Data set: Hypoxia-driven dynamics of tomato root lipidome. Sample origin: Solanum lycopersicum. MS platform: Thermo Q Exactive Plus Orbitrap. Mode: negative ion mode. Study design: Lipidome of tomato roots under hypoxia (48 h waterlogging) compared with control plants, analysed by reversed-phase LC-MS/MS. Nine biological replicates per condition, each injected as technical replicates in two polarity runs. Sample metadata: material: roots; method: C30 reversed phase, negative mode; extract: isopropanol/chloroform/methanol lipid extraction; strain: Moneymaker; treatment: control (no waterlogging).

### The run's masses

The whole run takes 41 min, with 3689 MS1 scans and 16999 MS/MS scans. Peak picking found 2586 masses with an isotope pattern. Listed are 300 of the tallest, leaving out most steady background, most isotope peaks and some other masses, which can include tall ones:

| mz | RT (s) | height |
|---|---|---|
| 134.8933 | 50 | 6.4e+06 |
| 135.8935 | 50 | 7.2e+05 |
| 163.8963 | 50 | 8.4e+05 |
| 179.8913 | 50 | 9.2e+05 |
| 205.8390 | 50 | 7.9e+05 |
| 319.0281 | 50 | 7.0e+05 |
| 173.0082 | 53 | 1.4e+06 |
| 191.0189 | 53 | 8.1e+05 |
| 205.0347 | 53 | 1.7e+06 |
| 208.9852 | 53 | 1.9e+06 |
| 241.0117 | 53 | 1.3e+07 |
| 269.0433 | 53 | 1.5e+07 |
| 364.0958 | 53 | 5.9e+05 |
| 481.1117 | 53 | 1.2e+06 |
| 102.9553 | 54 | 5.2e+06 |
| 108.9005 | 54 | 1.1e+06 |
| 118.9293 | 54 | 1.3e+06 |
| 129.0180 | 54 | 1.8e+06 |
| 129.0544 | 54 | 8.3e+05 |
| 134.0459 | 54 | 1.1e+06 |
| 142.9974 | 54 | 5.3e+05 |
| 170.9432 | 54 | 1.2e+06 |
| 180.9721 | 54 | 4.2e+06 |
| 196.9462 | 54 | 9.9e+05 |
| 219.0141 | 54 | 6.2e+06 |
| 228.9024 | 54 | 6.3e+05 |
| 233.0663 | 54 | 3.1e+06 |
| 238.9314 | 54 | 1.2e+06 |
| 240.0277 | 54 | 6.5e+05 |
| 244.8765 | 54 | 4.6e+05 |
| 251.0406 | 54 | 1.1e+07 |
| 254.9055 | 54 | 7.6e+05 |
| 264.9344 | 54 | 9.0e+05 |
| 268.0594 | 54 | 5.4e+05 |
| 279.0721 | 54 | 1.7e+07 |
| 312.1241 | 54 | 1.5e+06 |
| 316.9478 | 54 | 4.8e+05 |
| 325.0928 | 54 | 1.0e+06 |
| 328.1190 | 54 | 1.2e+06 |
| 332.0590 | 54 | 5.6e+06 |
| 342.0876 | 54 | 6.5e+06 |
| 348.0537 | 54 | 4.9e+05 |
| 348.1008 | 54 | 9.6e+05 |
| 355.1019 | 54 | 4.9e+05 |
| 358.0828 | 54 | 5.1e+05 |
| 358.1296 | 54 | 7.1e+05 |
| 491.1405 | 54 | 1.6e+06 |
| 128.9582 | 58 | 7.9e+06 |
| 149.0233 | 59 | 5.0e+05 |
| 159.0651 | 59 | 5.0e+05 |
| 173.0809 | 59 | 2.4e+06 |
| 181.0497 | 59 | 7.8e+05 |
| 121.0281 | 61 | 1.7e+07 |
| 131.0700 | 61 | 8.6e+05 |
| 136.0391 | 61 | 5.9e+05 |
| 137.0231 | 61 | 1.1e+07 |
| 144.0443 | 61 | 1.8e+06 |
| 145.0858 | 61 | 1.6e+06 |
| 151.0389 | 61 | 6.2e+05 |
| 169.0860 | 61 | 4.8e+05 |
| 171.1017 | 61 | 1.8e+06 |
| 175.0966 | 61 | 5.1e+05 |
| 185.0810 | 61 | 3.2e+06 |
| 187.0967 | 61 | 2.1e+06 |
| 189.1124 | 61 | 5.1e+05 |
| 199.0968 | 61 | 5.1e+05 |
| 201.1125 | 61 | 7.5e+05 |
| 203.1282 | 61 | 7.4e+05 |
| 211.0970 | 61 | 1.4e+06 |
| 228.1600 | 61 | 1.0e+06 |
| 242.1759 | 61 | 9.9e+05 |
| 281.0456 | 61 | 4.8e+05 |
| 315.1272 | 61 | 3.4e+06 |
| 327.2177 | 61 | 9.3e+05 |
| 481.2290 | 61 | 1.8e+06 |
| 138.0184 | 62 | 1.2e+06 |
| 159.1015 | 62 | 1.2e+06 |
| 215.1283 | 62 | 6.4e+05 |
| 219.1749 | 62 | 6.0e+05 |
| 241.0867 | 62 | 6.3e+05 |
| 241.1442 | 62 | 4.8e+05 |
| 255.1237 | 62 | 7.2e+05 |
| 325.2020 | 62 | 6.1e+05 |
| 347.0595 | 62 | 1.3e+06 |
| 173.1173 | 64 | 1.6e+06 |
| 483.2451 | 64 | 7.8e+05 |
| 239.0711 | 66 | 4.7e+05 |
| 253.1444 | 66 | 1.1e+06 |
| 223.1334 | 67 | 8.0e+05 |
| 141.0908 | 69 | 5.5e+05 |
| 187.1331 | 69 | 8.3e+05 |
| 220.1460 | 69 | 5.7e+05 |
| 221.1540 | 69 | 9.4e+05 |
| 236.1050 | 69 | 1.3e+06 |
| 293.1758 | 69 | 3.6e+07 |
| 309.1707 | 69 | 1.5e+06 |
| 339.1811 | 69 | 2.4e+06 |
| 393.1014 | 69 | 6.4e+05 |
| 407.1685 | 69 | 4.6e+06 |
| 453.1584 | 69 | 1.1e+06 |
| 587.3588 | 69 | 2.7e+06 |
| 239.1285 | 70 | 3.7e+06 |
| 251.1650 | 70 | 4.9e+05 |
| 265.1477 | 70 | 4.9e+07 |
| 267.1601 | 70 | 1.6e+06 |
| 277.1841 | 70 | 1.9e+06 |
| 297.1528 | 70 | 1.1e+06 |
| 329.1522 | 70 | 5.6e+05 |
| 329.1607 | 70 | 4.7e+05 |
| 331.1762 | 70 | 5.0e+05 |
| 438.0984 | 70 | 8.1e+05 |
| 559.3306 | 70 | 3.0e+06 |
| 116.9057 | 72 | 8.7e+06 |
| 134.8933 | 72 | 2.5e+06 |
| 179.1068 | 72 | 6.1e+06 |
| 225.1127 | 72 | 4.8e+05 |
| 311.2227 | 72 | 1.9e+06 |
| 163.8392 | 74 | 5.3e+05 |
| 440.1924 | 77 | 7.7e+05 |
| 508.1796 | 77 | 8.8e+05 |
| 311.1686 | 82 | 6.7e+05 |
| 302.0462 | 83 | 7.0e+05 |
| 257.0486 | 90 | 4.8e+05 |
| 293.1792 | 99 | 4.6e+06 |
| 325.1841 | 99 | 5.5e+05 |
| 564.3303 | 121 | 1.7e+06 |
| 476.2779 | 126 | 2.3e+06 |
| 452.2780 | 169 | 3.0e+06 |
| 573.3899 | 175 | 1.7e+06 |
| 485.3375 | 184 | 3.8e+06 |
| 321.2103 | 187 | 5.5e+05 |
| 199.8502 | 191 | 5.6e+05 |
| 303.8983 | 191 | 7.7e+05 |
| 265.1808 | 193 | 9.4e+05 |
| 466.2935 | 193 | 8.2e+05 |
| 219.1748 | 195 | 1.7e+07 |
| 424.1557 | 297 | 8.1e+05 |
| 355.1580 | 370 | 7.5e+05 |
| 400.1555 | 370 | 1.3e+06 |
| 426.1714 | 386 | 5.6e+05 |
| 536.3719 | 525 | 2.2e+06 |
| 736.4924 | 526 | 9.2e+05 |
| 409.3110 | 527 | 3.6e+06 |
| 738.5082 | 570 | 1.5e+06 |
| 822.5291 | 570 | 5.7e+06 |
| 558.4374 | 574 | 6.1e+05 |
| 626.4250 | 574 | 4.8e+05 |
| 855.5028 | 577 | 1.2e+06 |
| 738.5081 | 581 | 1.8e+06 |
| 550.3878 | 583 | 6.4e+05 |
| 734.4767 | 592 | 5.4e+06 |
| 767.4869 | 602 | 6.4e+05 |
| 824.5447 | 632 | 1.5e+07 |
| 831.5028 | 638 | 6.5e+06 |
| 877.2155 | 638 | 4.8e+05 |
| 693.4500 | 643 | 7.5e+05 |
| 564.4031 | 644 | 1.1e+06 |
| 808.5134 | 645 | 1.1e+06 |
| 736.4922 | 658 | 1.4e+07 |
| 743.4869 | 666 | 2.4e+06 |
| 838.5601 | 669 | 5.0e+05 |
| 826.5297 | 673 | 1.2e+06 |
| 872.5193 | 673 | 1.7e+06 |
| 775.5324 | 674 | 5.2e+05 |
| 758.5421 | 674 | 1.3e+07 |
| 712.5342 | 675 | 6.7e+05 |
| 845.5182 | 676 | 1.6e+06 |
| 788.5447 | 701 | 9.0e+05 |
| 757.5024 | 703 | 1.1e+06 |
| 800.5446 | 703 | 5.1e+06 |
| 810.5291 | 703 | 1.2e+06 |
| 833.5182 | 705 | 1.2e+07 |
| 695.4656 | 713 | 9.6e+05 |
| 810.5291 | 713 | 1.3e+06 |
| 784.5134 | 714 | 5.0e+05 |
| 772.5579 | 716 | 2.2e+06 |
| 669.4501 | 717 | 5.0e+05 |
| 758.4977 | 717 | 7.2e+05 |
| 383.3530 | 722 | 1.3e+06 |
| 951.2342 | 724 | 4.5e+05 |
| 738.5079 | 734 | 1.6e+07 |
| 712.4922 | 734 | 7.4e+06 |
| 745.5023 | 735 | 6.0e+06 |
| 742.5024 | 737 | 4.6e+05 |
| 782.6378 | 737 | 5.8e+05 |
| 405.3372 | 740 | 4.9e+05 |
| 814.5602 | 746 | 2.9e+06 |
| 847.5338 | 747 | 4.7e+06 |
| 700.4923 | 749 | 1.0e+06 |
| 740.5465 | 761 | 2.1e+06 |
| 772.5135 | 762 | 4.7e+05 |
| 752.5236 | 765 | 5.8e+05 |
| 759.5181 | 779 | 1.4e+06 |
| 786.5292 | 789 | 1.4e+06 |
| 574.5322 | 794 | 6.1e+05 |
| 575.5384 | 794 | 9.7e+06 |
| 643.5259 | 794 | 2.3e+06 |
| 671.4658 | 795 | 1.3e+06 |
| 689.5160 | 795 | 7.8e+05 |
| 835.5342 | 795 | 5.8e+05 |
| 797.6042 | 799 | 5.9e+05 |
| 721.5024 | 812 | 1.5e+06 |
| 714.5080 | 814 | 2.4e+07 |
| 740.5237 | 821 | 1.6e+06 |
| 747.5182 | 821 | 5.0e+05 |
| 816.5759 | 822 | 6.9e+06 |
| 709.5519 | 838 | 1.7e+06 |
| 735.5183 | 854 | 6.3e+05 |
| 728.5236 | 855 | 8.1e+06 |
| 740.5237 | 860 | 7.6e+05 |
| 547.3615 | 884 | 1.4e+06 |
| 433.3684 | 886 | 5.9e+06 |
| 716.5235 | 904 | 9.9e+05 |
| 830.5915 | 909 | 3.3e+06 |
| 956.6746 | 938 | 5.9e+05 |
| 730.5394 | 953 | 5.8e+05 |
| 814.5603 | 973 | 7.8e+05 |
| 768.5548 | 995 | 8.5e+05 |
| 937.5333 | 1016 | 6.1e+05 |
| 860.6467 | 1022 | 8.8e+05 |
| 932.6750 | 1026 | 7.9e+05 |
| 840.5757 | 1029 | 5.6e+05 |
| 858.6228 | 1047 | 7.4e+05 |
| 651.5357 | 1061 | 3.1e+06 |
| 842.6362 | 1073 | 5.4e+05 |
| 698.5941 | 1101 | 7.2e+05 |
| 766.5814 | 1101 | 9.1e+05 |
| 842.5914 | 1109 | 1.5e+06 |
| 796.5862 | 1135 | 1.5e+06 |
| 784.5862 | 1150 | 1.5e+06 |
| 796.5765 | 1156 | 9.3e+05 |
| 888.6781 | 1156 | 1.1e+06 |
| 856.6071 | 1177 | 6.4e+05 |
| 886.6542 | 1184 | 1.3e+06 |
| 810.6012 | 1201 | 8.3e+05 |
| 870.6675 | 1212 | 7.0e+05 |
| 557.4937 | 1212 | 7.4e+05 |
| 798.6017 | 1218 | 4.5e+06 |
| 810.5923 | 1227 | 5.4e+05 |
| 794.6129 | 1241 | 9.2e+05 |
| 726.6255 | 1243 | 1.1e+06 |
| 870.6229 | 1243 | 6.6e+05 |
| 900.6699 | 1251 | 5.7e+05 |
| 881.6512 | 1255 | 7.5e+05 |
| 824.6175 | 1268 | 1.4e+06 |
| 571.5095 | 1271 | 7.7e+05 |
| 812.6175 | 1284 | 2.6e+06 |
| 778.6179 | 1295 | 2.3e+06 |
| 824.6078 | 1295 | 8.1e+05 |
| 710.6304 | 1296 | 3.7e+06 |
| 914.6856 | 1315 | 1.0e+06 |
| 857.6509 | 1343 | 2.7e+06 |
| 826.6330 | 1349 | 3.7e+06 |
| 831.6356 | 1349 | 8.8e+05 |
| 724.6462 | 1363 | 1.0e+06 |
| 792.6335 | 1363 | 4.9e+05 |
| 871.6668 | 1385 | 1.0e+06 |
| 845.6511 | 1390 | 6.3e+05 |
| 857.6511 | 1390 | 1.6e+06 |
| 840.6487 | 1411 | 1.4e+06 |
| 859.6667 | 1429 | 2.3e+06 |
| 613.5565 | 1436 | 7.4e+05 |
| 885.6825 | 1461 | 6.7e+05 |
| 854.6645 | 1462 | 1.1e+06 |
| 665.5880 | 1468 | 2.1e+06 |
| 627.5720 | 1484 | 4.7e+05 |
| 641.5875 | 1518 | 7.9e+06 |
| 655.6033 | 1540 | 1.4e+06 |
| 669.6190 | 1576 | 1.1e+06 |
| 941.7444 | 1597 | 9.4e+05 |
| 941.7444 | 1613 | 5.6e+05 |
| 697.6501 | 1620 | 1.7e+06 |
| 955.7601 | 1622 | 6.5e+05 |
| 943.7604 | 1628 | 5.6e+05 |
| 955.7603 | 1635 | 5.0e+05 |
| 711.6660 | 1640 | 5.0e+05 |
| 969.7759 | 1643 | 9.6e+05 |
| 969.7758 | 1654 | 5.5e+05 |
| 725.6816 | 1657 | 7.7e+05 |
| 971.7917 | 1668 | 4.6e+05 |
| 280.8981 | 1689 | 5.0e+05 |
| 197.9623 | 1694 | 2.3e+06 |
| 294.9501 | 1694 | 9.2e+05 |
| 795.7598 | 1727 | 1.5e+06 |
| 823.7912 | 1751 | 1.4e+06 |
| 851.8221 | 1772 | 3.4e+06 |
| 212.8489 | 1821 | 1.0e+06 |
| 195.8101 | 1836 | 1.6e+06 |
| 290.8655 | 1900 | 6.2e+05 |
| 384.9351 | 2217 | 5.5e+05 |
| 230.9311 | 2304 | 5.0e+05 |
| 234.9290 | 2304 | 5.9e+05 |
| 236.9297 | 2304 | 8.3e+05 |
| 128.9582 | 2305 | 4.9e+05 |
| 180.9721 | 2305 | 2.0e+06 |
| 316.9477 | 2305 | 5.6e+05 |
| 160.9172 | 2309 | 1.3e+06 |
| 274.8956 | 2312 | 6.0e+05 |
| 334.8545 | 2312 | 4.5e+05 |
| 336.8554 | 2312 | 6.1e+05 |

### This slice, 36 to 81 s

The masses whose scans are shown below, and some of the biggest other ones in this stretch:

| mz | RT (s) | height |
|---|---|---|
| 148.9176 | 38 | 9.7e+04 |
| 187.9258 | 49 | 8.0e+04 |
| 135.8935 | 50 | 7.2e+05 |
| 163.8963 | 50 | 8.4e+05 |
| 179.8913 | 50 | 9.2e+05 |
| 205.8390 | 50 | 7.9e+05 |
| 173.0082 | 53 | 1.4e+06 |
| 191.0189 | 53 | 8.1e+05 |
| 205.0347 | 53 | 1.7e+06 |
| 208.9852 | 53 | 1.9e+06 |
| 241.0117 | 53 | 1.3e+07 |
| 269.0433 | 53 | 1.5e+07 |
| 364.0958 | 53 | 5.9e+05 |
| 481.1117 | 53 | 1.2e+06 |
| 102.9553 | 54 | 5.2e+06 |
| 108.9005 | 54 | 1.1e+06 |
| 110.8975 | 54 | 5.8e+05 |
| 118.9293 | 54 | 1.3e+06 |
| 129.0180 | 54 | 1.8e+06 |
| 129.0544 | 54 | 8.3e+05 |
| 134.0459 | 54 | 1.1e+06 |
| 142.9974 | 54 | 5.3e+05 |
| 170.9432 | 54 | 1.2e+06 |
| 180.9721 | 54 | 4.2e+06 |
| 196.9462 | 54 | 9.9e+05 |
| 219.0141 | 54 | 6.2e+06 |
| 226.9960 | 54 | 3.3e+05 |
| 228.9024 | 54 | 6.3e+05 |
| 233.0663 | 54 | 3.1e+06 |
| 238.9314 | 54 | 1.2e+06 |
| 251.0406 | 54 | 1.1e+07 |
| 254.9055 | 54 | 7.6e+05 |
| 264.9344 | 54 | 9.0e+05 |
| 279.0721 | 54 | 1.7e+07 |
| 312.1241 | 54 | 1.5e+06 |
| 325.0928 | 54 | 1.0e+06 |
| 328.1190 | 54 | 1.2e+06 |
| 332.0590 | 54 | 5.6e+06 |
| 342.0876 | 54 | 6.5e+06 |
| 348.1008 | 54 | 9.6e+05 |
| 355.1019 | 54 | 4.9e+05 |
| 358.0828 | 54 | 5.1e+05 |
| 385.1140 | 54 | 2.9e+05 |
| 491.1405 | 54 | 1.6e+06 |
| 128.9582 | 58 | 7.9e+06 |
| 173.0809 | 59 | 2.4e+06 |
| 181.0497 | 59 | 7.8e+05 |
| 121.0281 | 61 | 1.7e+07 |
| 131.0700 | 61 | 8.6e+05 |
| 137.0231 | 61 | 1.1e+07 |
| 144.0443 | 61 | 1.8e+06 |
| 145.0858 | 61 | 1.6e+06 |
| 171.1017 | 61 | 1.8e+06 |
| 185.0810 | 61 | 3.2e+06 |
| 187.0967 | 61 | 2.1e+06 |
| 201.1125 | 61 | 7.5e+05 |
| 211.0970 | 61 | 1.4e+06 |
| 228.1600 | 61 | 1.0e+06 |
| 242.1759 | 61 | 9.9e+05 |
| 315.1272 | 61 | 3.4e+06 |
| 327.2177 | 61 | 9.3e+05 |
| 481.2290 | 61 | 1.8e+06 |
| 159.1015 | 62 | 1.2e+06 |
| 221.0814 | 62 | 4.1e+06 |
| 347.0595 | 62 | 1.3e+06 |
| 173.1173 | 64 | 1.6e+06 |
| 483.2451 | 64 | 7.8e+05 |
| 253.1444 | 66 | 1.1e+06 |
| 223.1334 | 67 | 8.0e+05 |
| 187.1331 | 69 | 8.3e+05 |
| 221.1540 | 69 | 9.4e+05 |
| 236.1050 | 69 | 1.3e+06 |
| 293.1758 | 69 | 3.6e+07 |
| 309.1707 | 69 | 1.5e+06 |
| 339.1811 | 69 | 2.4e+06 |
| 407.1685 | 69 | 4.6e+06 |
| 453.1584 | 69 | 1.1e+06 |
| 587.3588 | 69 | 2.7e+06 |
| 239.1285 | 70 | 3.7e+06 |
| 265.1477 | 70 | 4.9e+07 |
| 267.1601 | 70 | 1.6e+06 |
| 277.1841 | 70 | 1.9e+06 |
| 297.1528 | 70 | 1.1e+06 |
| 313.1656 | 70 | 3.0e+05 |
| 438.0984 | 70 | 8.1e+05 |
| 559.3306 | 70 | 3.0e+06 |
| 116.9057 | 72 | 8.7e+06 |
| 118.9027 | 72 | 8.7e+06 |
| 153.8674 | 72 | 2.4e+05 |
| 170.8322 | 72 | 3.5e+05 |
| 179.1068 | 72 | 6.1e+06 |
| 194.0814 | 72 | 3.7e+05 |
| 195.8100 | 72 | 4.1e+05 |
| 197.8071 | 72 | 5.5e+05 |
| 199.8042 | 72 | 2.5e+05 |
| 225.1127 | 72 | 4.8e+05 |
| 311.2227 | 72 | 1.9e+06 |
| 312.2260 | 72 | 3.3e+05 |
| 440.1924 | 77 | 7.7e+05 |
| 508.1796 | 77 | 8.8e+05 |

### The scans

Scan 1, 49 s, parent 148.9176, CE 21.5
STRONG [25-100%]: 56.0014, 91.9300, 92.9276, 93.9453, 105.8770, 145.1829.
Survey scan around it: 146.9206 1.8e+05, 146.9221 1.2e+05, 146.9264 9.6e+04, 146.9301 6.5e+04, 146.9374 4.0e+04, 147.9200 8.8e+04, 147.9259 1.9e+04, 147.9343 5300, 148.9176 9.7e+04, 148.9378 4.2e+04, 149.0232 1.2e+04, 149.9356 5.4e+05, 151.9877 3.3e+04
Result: Likely inorganic or metal-containing ion. This scan alone may not settle the call. (p = 0.78)

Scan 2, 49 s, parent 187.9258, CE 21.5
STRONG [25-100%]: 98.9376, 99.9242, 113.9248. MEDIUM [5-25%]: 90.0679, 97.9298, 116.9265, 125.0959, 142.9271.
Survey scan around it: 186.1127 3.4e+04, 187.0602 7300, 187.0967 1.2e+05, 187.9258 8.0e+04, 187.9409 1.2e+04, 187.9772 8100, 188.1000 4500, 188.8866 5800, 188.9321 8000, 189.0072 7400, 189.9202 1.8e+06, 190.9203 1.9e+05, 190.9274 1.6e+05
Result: Likely inorganic or metal-containing ion. (p = 0.80)

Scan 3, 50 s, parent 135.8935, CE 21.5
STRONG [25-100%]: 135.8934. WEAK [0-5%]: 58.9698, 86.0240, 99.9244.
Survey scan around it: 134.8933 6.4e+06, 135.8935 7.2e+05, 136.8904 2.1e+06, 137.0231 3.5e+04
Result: Likely inorganic or metal-containing ion. This scan alone may not settle the call. (p = 0.78)

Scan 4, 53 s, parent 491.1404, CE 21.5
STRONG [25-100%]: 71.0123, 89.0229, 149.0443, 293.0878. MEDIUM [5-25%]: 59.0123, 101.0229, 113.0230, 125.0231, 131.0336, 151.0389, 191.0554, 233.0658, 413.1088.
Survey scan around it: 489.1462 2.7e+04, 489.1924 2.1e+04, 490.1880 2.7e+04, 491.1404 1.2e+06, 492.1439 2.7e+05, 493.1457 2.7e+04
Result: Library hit: Gaultherin; C19H26O12; [M+HCOO]-; COC(=O)c1ccccc1OC1OC(COC2OCC(O)C(O)C2O)C(O)C(O)C1O. No standard was run, so an isomer is possible.
Assigned peaks:
  191.0554 = C7H11O6-
  233.0658 = C9H13O7-
  293.0878 = C11H17O9-
  413.1088 = C18H21O11- (loss of C2H6O3)

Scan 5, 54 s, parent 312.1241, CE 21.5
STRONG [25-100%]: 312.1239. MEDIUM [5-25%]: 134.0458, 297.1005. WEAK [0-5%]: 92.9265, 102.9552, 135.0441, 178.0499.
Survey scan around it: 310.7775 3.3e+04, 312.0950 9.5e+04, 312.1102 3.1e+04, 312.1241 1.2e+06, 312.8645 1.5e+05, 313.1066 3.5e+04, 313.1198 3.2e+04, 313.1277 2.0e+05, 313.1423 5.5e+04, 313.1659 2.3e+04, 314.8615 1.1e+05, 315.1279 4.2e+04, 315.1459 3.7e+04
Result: [M-H]- of C18H19NO4; probably feruloyltyramine, COc1cc(C=CC(=O)NCCc2ccc(O)cc2)ccc1O or a near isomer. (p = 0.83).
Assigned peaks:
  134.0458 = C4H8NO4-
  135.0441 = C8H7O2-
  178.0499 = C9H8NO3-
  297.1005 = C17H15NO4-•
  312.1239 = C18H18NO4- precursor
Possible structures for C18H19NO4 [M-H]- (probability):
  feruloyltyramine, COc1cc(C=CC(=O)NCCc2ccc(O)cc2)ccc1O (0.49)
  COc1ccc(C=CC(=O)NCCc2ccc(O)cc2)cc1O (0.05)
  N-Caffeoyl O-methyltyramine, COc1ccc(CCNC(=O)C=Cc2ccc(O)c(O)c2)cc1 (0.04)
  other (0.42)

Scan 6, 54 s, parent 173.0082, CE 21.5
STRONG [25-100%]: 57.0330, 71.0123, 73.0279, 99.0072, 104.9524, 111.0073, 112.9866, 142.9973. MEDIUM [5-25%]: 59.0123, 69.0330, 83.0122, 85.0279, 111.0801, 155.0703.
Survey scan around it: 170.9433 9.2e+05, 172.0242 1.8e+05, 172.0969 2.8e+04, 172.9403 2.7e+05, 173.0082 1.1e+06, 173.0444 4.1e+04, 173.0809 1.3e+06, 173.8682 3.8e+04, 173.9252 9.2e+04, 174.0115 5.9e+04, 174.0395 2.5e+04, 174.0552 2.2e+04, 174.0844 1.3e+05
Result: Precursor loses CH2O to 142.9973, C2H4O2 to 112.9866, C2H2O3 to 99.0072. Formula: undetermined. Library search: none. The spectrum may be mixed.

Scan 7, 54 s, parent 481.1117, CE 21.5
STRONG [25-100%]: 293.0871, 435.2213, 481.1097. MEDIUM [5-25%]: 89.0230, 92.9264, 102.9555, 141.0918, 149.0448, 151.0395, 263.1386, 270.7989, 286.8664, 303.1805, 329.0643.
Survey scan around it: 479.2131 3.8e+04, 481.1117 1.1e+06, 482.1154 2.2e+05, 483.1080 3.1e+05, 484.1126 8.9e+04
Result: Comes out with scan 4, and together they fit one molecule, C19H26O12, as [M+HCOO]- there and [M+Cl]- here. That would make the ion C19H26ClO12-.

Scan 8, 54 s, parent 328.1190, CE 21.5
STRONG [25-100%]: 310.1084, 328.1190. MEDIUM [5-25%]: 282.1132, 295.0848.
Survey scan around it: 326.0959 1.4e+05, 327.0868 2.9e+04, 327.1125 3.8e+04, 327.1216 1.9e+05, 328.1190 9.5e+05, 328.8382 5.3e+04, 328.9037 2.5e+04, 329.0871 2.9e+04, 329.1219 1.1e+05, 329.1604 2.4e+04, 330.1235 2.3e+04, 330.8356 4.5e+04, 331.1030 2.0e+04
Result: [M-H]- of N-trans-Feruloyloctopamine (C18H19NO5); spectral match. COc1cc(C=CC(=O)NCC(O)c2ccc(O)cc2)ccc1O.
Assigned peaks:
  310.1084 = C18H16NO4- (loss of H2O)
  328.1190 = C18H18NO5- precursor

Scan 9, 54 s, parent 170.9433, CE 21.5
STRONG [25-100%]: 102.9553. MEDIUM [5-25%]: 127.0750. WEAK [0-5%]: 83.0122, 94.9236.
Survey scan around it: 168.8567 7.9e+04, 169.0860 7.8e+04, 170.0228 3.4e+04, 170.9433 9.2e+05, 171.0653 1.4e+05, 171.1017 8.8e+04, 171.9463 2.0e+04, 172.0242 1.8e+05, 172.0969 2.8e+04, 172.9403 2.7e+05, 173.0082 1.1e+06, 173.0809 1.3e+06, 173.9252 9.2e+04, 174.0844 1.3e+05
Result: Likely inorganic or metal-containing ion. (p = 0.80)

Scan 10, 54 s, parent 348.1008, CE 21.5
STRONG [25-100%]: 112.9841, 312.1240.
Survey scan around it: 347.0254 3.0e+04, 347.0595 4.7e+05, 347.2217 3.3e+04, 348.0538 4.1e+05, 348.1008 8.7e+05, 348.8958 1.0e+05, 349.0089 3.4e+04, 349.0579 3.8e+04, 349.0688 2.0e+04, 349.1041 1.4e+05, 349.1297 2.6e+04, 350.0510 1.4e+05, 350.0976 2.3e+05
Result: Elutes with scan 5, and together they fit one molecule, C18H19NO4, as [M-H]- there and [M+Cl]- here. The ion is then C18H19ClNO4-.
Assigned peaks:
  312.1240 = C18H18NO4- (loss of HCl)

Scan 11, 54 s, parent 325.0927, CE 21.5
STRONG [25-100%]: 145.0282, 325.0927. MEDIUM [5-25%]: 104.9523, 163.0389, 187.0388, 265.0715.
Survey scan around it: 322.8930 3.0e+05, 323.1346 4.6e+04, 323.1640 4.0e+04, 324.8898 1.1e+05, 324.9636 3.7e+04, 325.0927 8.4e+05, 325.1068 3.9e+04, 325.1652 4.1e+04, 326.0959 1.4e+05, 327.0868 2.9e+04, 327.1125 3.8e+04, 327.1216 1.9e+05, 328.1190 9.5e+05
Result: Composition C15H17O8-; not identified further.

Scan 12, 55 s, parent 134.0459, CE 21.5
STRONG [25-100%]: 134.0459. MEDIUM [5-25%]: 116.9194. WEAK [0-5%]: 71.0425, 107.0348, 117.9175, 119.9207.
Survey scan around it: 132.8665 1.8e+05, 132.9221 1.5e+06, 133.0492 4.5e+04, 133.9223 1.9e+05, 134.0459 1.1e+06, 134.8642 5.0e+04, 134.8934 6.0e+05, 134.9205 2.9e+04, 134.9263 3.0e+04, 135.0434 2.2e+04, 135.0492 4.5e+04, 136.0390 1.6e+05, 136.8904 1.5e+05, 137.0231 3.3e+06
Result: Comes out with scan 5, whose fragments include this mass, so it may be a piece broken off in the ion source. From this scan alone: Ion formula probably C4H8NO4-.

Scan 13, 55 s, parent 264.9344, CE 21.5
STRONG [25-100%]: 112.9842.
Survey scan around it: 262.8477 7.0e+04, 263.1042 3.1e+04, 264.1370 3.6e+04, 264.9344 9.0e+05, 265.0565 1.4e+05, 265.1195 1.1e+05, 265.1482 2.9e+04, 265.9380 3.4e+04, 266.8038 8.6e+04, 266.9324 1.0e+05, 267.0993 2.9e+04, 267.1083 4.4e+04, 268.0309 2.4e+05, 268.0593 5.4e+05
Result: Probably not a sample metabolite as such: salt cluster ion, C4H4O8Na2K-. (p = 0.96)

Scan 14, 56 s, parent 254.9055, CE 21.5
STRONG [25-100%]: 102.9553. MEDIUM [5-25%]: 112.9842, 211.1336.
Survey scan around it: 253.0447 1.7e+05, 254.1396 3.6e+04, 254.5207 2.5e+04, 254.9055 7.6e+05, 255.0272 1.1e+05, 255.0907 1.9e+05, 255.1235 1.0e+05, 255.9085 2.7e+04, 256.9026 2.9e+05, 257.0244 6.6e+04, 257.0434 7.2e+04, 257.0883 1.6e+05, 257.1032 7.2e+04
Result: Likely inorganic or metal-containing ion. (p = 0.80)

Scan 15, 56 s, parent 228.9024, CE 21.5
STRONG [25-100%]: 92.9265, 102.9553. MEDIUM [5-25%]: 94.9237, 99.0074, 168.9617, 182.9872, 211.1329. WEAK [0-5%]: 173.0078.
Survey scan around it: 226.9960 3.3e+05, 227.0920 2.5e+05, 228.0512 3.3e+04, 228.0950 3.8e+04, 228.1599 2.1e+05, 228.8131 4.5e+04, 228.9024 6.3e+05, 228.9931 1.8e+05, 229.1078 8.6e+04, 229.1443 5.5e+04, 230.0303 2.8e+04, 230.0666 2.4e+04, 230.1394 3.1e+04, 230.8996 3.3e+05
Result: Likely inorganic or metal-containing ion. (p = 0.80)

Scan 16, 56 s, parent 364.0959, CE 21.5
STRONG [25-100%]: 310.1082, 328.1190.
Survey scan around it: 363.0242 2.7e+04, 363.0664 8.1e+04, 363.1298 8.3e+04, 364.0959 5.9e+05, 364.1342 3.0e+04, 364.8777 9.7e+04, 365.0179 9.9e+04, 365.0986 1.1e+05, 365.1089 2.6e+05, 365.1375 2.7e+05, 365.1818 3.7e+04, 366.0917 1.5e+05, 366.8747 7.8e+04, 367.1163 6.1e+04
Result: Comes out with scan 8, and together they fit one molecule, C18H19NO5, as [M-H]- there and [M+Cl]- here. The ion is then C18H19ClNO5-.
Assigned peaks:
  310.1082 = C18H16NO4-
  328.1190 = C18H18NO5- (loss of HCl)

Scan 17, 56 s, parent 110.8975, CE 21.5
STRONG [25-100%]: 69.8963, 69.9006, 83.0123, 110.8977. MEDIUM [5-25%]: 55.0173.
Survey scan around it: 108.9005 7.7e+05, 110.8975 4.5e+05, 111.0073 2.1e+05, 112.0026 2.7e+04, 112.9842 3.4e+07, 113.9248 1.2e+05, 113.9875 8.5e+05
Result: Likely inorganic or metal-containing ion. This scan alone may not settle the call. (p = 0.78)

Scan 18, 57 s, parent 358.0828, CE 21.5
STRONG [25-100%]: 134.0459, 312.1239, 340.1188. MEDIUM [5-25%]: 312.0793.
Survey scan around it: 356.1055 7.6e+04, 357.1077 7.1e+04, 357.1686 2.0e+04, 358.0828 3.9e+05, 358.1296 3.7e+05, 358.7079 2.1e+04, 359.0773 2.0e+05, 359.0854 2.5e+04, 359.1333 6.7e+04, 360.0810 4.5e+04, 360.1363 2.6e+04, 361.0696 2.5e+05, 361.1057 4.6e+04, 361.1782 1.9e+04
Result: Ion formula probably C12H16N5O6S-. (p = 0.77).
Assigned peaks:
  134.0459 = C4H8NO4-

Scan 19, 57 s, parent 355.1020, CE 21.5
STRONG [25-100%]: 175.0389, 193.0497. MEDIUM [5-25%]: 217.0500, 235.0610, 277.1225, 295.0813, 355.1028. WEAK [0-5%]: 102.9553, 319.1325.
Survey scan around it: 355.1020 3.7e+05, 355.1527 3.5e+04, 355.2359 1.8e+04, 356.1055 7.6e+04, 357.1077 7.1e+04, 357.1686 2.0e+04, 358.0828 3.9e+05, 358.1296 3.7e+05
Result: Precursor loses C6H10O5 to 193.0497, C6H12O6 to 175.0389. Ranked ion formulas (unconfirmed): C10H20N4O8P- 0.27. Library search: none.

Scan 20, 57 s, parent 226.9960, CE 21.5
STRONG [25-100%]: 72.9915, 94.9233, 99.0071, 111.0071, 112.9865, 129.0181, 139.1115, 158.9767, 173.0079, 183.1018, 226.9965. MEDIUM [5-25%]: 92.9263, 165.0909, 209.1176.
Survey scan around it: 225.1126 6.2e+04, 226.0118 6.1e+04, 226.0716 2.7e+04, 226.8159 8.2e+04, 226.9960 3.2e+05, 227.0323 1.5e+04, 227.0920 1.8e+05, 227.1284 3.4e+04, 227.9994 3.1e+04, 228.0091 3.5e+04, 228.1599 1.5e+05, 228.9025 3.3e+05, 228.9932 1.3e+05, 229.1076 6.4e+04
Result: Ion formula probably C6H8ClO7-. This scan alone may not settle the call.

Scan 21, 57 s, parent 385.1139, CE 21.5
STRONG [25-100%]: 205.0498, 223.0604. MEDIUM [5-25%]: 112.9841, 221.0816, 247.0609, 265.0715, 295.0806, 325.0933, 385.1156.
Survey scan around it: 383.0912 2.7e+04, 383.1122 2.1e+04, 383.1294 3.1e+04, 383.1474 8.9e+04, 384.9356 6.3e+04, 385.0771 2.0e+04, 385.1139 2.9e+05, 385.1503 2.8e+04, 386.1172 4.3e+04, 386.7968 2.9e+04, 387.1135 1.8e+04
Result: Composition C17H21O10-; not identified further. (p = 1.00).
Assigned peaks:
  205.0498 = C11H9O4-
  221.0816 = C12H13O4-
  223.0604 = C11H11O5-
  247.0609 = C13H11O5-
  265.0715 = C13H13O6-
  325.0933 = C15H17O8- (loss of C2H4O2)
  385.1156 = C17H21O10- precursor

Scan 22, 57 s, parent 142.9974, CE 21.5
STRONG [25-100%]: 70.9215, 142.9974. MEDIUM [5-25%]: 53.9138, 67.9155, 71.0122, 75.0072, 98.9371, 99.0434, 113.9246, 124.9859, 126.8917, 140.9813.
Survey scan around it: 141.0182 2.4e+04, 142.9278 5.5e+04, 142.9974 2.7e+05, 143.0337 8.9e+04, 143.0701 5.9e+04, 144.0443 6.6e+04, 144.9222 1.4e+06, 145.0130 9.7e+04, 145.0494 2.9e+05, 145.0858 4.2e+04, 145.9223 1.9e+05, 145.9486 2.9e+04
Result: Likely inorganic or metal-containing ion. (p = 0.65)

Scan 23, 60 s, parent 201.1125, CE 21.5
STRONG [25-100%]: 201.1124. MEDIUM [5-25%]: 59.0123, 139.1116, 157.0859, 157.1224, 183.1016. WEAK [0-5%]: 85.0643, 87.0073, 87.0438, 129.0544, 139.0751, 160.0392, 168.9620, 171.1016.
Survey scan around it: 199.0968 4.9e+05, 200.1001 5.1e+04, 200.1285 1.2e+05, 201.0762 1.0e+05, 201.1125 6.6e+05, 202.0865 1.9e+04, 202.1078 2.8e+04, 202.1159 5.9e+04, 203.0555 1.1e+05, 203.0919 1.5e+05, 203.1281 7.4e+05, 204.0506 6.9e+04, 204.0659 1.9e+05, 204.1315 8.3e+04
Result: Composition C10H17O4-; not identified further. (p = 0.92).
Assigned peaks:
  157.0859 = C8H13O3- (loss of C2H4O)
  157.1224 = C9H17O2- (loss of CO2)
  171.1016 = C9H15O3- (loss of CH2O)
  183.1016 = C10H15O3- (loss of H2O)
  201.1124 = C10H17O4- precursor

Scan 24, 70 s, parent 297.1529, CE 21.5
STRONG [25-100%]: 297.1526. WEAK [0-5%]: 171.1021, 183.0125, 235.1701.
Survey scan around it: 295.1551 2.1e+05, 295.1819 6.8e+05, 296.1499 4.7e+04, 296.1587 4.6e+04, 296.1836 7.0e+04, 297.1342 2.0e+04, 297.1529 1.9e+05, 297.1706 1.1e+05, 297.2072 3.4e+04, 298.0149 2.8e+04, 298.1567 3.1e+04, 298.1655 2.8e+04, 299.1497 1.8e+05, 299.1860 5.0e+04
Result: C16H25O3S-; most likely C16H26O3S as [M-H]-. No structure assigned. This scan alone may not settle the call. (p = 0.88).
Assigned peaks:
  171.1021 = C9H15O3-
  183.0125 = C8H7O3S-
  235.1701 = C15H23O2- (loss of CH2OS)
  297.1526 = C16H25O3S- precursor
Possible structures for C16H26O3S [M-H]- (probability):
  4-decylbenzenesulfonic acid, CCCCCCCCCCc1ccc(S(=O)(=O)O)cc1 (0.09)
  2-decylbenzenesulfonic acid, CCCCCCCCCCc1ccccc1S(=O)(=O)O (0.08)
  other (0.83)

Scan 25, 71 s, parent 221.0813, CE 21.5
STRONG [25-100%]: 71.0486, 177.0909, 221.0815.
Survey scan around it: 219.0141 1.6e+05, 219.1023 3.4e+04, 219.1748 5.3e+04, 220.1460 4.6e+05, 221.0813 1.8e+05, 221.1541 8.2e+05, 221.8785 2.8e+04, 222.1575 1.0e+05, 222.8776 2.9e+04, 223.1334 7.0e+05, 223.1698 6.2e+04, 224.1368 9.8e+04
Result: Composition C12H13O4-; not identified further. This scan alone may not settle the call. The spectrum may be mixed.

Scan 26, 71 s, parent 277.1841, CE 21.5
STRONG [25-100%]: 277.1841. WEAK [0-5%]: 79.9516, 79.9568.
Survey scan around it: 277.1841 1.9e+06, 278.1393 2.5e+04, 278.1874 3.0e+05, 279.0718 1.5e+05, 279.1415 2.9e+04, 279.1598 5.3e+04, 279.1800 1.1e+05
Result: Ion formula probably C14H29O3S-. This scan alone may not settle the call. (p = 0.70).
Possible structures for C14H30O3S [M-H]- (probability):
  tetradecane-1-sulfonic acid, CCCCCCCCCCCCCCS(=O)(=O)O (0.22)
  other (0.78)

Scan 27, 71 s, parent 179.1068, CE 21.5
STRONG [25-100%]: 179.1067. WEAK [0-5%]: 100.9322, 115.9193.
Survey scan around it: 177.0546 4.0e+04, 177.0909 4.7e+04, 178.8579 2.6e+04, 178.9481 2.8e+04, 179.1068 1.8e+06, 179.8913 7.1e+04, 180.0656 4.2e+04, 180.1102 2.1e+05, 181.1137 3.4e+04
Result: Likely inorganic or metal-containing ion. This scan alone may not settle the call. (p = 0.78)

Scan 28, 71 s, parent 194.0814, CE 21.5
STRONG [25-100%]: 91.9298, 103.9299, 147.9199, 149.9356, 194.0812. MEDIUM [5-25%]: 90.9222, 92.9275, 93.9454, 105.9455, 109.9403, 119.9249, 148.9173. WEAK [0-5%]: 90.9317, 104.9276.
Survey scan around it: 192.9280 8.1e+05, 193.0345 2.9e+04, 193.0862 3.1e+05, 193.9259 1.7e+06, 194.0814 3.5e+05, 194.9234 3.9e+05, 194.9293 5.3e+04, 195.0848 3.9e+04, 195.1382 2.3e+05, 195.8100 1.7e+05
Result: Likely inorganic or metal-containing ion. (p = 0.80) The spectrum may be mixed.

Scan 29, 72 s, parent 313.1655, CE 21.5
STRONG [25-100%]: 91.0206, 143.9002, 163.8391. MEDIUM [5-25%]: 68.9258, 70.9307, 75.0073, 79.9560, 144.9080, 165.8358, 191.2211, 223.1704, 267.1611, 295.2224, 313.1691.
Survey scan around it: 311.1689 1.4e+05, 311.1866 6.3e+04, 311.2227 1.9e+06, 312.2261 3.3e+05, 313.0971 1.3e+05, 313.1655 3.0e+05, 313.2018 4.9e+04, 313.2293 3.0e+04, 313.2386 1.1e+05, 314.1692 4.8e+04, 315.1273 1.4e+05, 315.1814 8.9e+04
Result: Ion formula probably C16H25O6-. The spectrum may be mixed.

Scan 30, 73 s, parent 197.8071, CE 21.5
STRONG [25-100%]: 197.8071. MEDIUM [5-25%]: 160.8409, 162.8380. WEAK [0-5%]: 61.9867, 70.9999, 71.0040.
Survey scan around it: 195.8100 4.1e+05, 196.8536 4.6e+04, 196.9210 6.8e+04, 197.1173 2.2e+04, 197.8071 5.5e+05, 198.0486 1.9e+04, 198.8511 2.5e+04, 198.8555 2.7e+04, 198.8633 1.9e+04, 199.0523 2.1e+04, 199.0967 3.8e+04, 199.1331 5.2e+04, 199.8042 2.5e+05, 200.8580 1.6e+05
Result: Likely inorganic or metal-containing ion. This scan alone may not settle the call. (p = 0.78)

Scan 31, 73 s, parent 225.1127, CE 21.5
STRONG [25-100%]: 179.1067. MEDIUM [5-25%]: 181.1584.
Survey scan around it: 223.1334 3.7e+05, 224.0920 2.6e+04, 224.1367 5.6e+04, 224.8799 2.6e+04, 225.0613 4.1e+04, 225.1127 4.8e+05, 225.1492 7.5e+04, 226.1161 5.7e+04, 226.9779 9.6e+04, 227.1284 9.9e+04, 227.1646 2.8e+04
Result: Ion formula probably C12H17O4-. This scan alone may not settle the call. (p = 0.83).
Assigned peaks:
  179.1067 = C11H15O2- (loss of CH2O2)

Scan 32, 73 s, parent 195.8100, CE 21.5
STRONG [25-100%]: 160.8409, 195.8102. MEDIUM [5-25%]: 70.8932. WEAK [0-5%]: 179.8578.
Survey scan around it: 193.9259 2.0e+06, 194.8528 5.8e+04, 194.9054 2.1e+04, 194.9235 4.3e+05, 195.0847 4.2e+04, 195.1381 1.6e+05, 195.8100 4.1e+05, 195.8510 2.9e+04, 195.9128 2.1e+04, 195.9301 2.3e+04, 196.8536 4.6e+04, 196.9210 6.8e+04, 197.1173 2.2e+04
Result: Likely inorganic or metal-containing ion. (p = 0.80)

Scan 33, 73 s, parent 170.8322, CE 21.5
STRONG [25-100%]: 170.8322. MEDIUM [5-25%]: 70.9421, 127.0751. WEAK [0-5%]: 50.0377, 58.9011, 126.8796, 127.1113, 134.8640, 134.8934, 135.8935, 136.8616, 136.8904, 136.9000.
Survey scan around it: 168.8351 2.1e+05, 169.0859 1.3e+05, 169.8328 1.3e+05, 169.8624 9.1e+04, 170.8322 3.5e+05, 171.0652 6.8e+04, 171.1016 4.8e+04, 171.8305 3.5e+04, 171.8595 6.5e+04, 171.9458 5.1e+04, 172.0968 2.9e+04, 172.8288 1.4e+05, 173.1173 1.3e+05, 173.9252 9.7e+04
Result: Likely inorganic or metal-containing ion. (p = 0.80)

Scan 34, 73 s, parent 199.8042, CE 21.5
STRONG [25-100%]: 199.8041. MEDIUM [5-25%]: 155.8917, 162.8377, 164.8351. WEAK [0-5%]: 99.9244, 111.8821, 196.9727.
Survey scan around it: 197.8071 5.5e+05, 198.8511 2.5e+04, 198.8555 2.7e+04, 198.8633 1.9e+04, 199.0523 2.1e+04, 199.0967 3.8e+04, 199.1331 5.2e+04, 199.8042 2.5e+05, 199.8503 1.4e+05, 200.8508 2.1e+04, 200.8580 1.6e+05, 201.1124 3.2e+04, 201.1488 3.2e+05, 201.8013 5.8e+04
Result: Likely inorganic or metal-containing ion. This scan alone may not settle the call. (p = 0.78)

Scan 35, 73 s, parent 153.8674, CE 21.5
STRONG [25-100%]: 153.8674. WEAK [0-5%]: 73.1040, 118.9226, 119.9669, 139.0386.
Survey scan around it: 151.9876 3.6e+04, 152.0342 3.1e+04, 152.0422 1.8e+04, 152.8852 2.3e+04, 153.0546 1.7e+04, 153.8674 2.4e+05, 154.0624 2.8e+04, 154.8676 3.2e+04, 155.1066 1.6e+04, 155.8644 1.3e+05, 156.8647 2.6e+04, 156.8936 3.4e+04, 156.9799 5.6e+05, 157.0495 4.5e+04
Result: Likely inorganic or metal-containing ion. This scan alone may not settle the call. (p = 0.78)

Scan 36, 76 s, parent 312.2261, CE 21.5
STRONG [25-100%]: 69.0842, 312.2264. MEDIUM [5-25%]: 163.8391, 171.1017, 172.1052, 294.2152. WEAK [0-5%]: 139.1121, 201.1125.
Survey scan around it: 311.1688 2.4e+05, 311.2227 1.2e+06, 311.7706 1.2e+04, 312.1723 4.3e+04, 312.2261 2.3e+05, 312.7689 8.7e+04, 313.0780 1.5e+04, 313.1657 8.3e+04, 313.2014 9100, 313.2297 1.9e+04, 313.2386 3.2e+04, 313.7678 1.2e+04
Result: Composition C18H31O4-; not identified further. The selected precursor is its M+1 isotope peak.

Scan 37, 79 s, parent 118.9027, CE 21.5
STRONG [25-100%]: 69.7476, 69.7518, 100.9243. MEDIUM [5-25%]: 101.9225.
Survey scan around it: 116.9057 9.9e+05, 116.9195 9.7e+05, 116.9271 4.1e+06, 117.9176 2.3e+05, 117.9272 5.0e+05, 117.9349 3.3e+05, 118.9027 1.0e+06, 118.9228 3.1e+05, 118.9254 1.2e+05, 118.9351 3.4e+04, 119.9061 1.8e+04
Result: Likely inorganic or metal-containing ion. This scan alone may not settle the call. (p = 0.78)

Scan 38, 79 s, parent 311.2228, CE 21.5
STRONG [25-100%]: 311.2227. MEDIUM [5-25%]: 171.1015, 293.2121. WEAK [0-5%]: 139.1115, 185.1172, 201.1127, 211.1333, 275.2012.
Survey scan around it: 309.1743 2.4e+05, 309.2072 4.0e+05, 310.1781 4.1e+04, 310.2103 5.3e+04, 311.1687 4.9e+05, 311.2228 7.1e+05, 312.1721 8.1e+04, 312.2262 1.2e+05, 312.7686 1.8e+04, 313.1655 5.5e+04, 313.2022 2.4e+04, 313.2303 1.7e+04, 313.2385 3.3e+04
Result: C18H31O4-; most likely C18H32O4 as [M-H]-. No structure assigned. This scan alone may not settle the call. (p = 0.73).
Assigned peaks:
  171.1015 = C9H15O3-
  185.1172 = C10H17O3-
  201.1127 = C10H17O4-
  211.1333 = C12H19O3-
  275.2012 = C18H27O2- (loss of 2 H2O)
  293.2121 = C18H29O3- (loss of H2O)
  311.2227 = C18H31O4- precursor

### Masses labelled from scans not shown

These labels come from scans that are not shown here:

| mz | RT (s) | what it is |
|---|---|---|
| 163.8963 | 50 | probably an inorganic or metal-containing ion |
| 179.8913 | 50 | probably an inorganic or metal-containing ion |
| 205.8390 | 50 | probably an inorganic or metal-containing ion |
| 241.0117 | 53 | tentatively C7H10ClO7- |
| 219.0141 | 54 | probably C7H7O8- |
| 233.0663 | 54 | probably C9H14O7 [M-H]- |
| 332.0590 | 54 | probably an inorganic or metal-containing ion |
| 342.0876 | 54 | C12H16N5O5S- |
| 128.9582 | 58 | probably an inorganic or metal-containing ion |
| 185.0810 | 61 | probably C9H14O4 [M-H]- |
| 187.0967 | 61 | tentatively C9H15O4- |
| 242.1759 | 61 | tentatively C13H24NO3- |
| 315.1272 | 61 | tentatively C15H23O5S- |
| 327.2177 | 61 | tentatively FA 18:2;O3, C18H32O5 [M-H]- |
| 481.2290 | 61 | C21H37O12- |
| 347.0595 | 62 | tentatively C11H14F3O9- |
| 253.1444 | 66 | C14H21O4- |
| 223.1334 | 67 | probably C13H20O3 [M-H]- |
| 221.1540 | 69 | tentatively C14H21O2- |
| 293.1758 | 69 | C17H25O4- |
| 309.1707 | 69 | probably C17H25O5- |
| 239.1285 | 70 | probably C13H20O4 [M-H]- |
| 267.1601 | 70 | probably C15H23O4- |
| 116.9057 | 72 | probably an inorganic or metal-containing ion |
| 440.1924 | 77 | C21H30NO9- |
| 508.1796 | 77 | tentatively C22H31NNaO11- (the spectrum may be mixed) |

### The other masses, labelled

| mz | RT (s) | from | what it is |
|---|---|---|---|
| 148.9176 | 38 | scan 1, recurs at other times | probably an inorganic or metal-containing ion (perhaps background, or a peak's tail) |
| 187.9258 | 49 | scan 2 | probably an inorganic or metal-containing ion |
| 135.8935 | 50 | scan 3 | probably an inorganic or metal-containing ion |
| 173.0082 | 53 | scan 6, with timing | probably [M-H-H2O]- of the molecule that gives 226.9960 (tentatively C6H8O7) |
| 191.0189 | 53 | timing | probably [M-H]- of the molecule that gives 226.9960 (tentatively C6H8O7) |
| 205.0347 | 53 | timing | probably [M-H]- of the molecule that gives 241.0117 (tentatively C7H10O7) |
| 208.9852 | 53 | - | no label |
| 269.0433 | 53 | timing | probably [M+Cl]- of the molecule that gives 233.0663 (C9H14O7) |
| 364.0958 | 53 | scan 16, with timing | probably [M+Cl]- of the molecule that gives 328.1190 (putatively N-trans-Feruloyloctopamine) |
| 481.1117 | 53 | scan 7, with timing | probably [M+Cl]- of the molecule that gives 491.1405 (putatively Gaultherin or an isomer) |
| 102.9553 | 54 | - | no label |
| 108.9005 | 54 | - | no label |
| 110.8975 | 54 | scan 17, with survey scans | probably an isotope peak of 108.9005 |
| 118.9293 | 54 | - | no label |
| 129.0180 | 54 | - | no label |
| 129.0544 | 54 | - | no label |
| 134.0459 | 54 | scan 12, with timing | C4H8NO4-, probably an in-source fragment of the molecule that gives 312.1241 (likely feruloyltyramine or an isomer) |
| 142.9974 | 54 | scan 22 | probably an inorganic or metal-containing ion |
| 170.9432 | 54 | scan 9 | probably an inorganic or metal-containing ion |
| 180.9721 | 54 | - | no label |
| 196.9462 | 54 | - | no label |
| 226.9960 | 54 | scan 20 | tentatively C6H8ClO7-, which with 191.0189 and 173.0082 fits [M+Cl]- of C6H8O7 |
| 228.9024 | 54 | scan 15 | probably an inorganic or metal-containing ion |
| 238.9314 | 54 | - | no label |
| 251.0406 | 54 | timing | probably [M+HCOO]- of the molecule that gives 241.0117 (tentatively C7H10O7) |
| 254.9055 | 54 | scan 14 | probably an inorganic or metal-containing ion |
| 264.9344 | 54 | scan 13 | probably a salt cluster ion |
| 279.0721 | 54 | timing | probably [M+HCOO]- of the molecule that gives 233.0663 (C9H14O7) |
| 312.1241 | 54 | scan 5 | likely feruloyltyramine or an isomer, C18H19NO4 [M-H]- |
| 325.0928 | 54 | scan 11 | probably C15H17O8- |
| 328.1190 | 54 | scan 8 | putatively N-trans-Feruloyloctopamine, C18H19NO5 [M-H]- |
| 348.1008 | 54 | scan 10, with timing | probably [M+Cl]- of the molecule that gives 312.1241 (likely feruloyltyramine or an isomer) |
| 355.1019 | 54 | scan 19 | no label |
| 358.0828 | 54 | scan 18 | tentatively C12H16N5O6S- |
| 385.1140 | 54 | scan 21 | C17H21O10- |
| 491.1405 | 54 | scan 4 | putatively Gaultherin or an isomer, C19H26O12 [M+HCOO]- |
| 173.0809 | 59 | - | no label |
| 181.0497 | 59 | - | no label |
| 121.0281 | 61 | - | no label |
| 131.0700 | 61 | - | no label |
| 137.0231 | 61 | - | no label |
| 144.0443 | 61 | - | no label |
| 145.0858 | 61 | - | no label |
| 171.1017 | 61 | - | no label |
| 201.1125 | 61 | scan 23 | C10H17O4- |
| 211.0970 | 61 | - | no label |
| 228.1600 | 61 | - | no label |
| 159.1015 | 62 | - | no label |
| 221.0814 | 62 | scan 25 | probably C12H13O4- (the spectrum may be mixed) |
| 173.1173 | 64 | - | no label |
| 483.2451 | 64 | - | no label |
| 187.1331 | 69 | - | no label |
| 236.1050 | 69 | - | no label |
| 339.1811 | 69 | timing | probably [M+HCOO]- of the molecule that gives 293.1758 (C17H26O4) |
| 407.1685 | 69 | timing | probably [M+CF3COO]- of the molecule that gives 293.1758 (C17H26O4) |
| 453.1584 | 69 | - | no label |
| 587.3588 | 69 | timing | probably [2M-H]- of the molecule that gives 293.1758 (C17H26O4) |
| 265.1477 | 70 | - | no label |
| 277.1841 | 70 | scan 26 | tentatively C14H29O3S- |
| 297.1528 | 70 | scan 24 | probably C16H26O3S [M-H]- |
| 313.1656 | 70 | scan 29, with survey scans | probably an isotope peak of 311.1686, and not the ion that its scan alone suggests |
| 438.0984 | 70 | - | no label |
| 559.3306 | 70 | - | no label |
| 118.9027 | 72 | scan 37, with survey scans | probably an isotope peak of 116.9057 |
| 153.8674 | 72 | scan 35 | probably an inorganic or metal-containing ion |
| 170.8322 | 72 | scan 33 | probably an inorganic or metal-containing ion |
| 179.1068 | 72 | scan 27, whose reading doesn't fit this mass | no label |
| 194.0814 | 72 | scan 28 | probably an inorganic or metal-containing ion |
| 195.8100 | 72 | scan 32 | probably an inorganic or metal-containing ion |
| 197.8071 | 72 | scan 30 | probably an inorganic or metal-containing ion |
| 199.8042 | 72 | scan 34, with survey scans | probably an isotope peak of 197.8071 |
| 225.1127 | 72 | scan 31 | tentatively C12H17O4- |
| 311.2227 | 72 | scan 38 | probably C18H32O4 [M-H]- |
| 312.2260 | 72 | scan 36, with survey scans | probably an isotope peak of 311.2227 |

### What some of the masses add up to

- At 53 s, 3 masses probably come from one molecule, C7H10O7: 241.0117 [M+Cl]-, 205.0347 [M-H]- and 251.0406 [M+HCOO]-.
- At 54 s, 2 masses probably come from one molecule, putatively Gaultherin or an isomer (C19H26O12): 491.1405 [M+HCOO]- and 481.1117 [M+Cl]-.
- At 54 s, 3 masses probably come from one molecule, likely feruloyltyramine or an isomer (C18H19NO4): 312.1241 [M-H]-, 348.1008 [M+Cl]- and 134.0459 fragment.
- At 54 s, 2 masses probably come from one molecule, putatively N-trans-Feruloyloctopamine (C18H19NO5): 328.1190 [M-H]- and 364.0958 [M+Cl]-.
- At 54 s, 3 masses probably come from one molecule, C9H14O7: 233.0663 [M-H]-, 279.0721 [M+HCOO]- and 269.0433 [M+Cl]-.
- At 54 s, 3 masses probably come from one molecule, C6H8O7: 226.9960 [M+Cl]-, 191.0189 [M-H]- and 173.0082 [M-H-H2O]-.
- At 69 s, 4 masses probably come from one molecule, C17H26O4: 293.1758 [M-H]-, 339.1811 [M+HCOO]-, 407.1685 [M+CF3COO]- and 587.3588 [2M-H]-.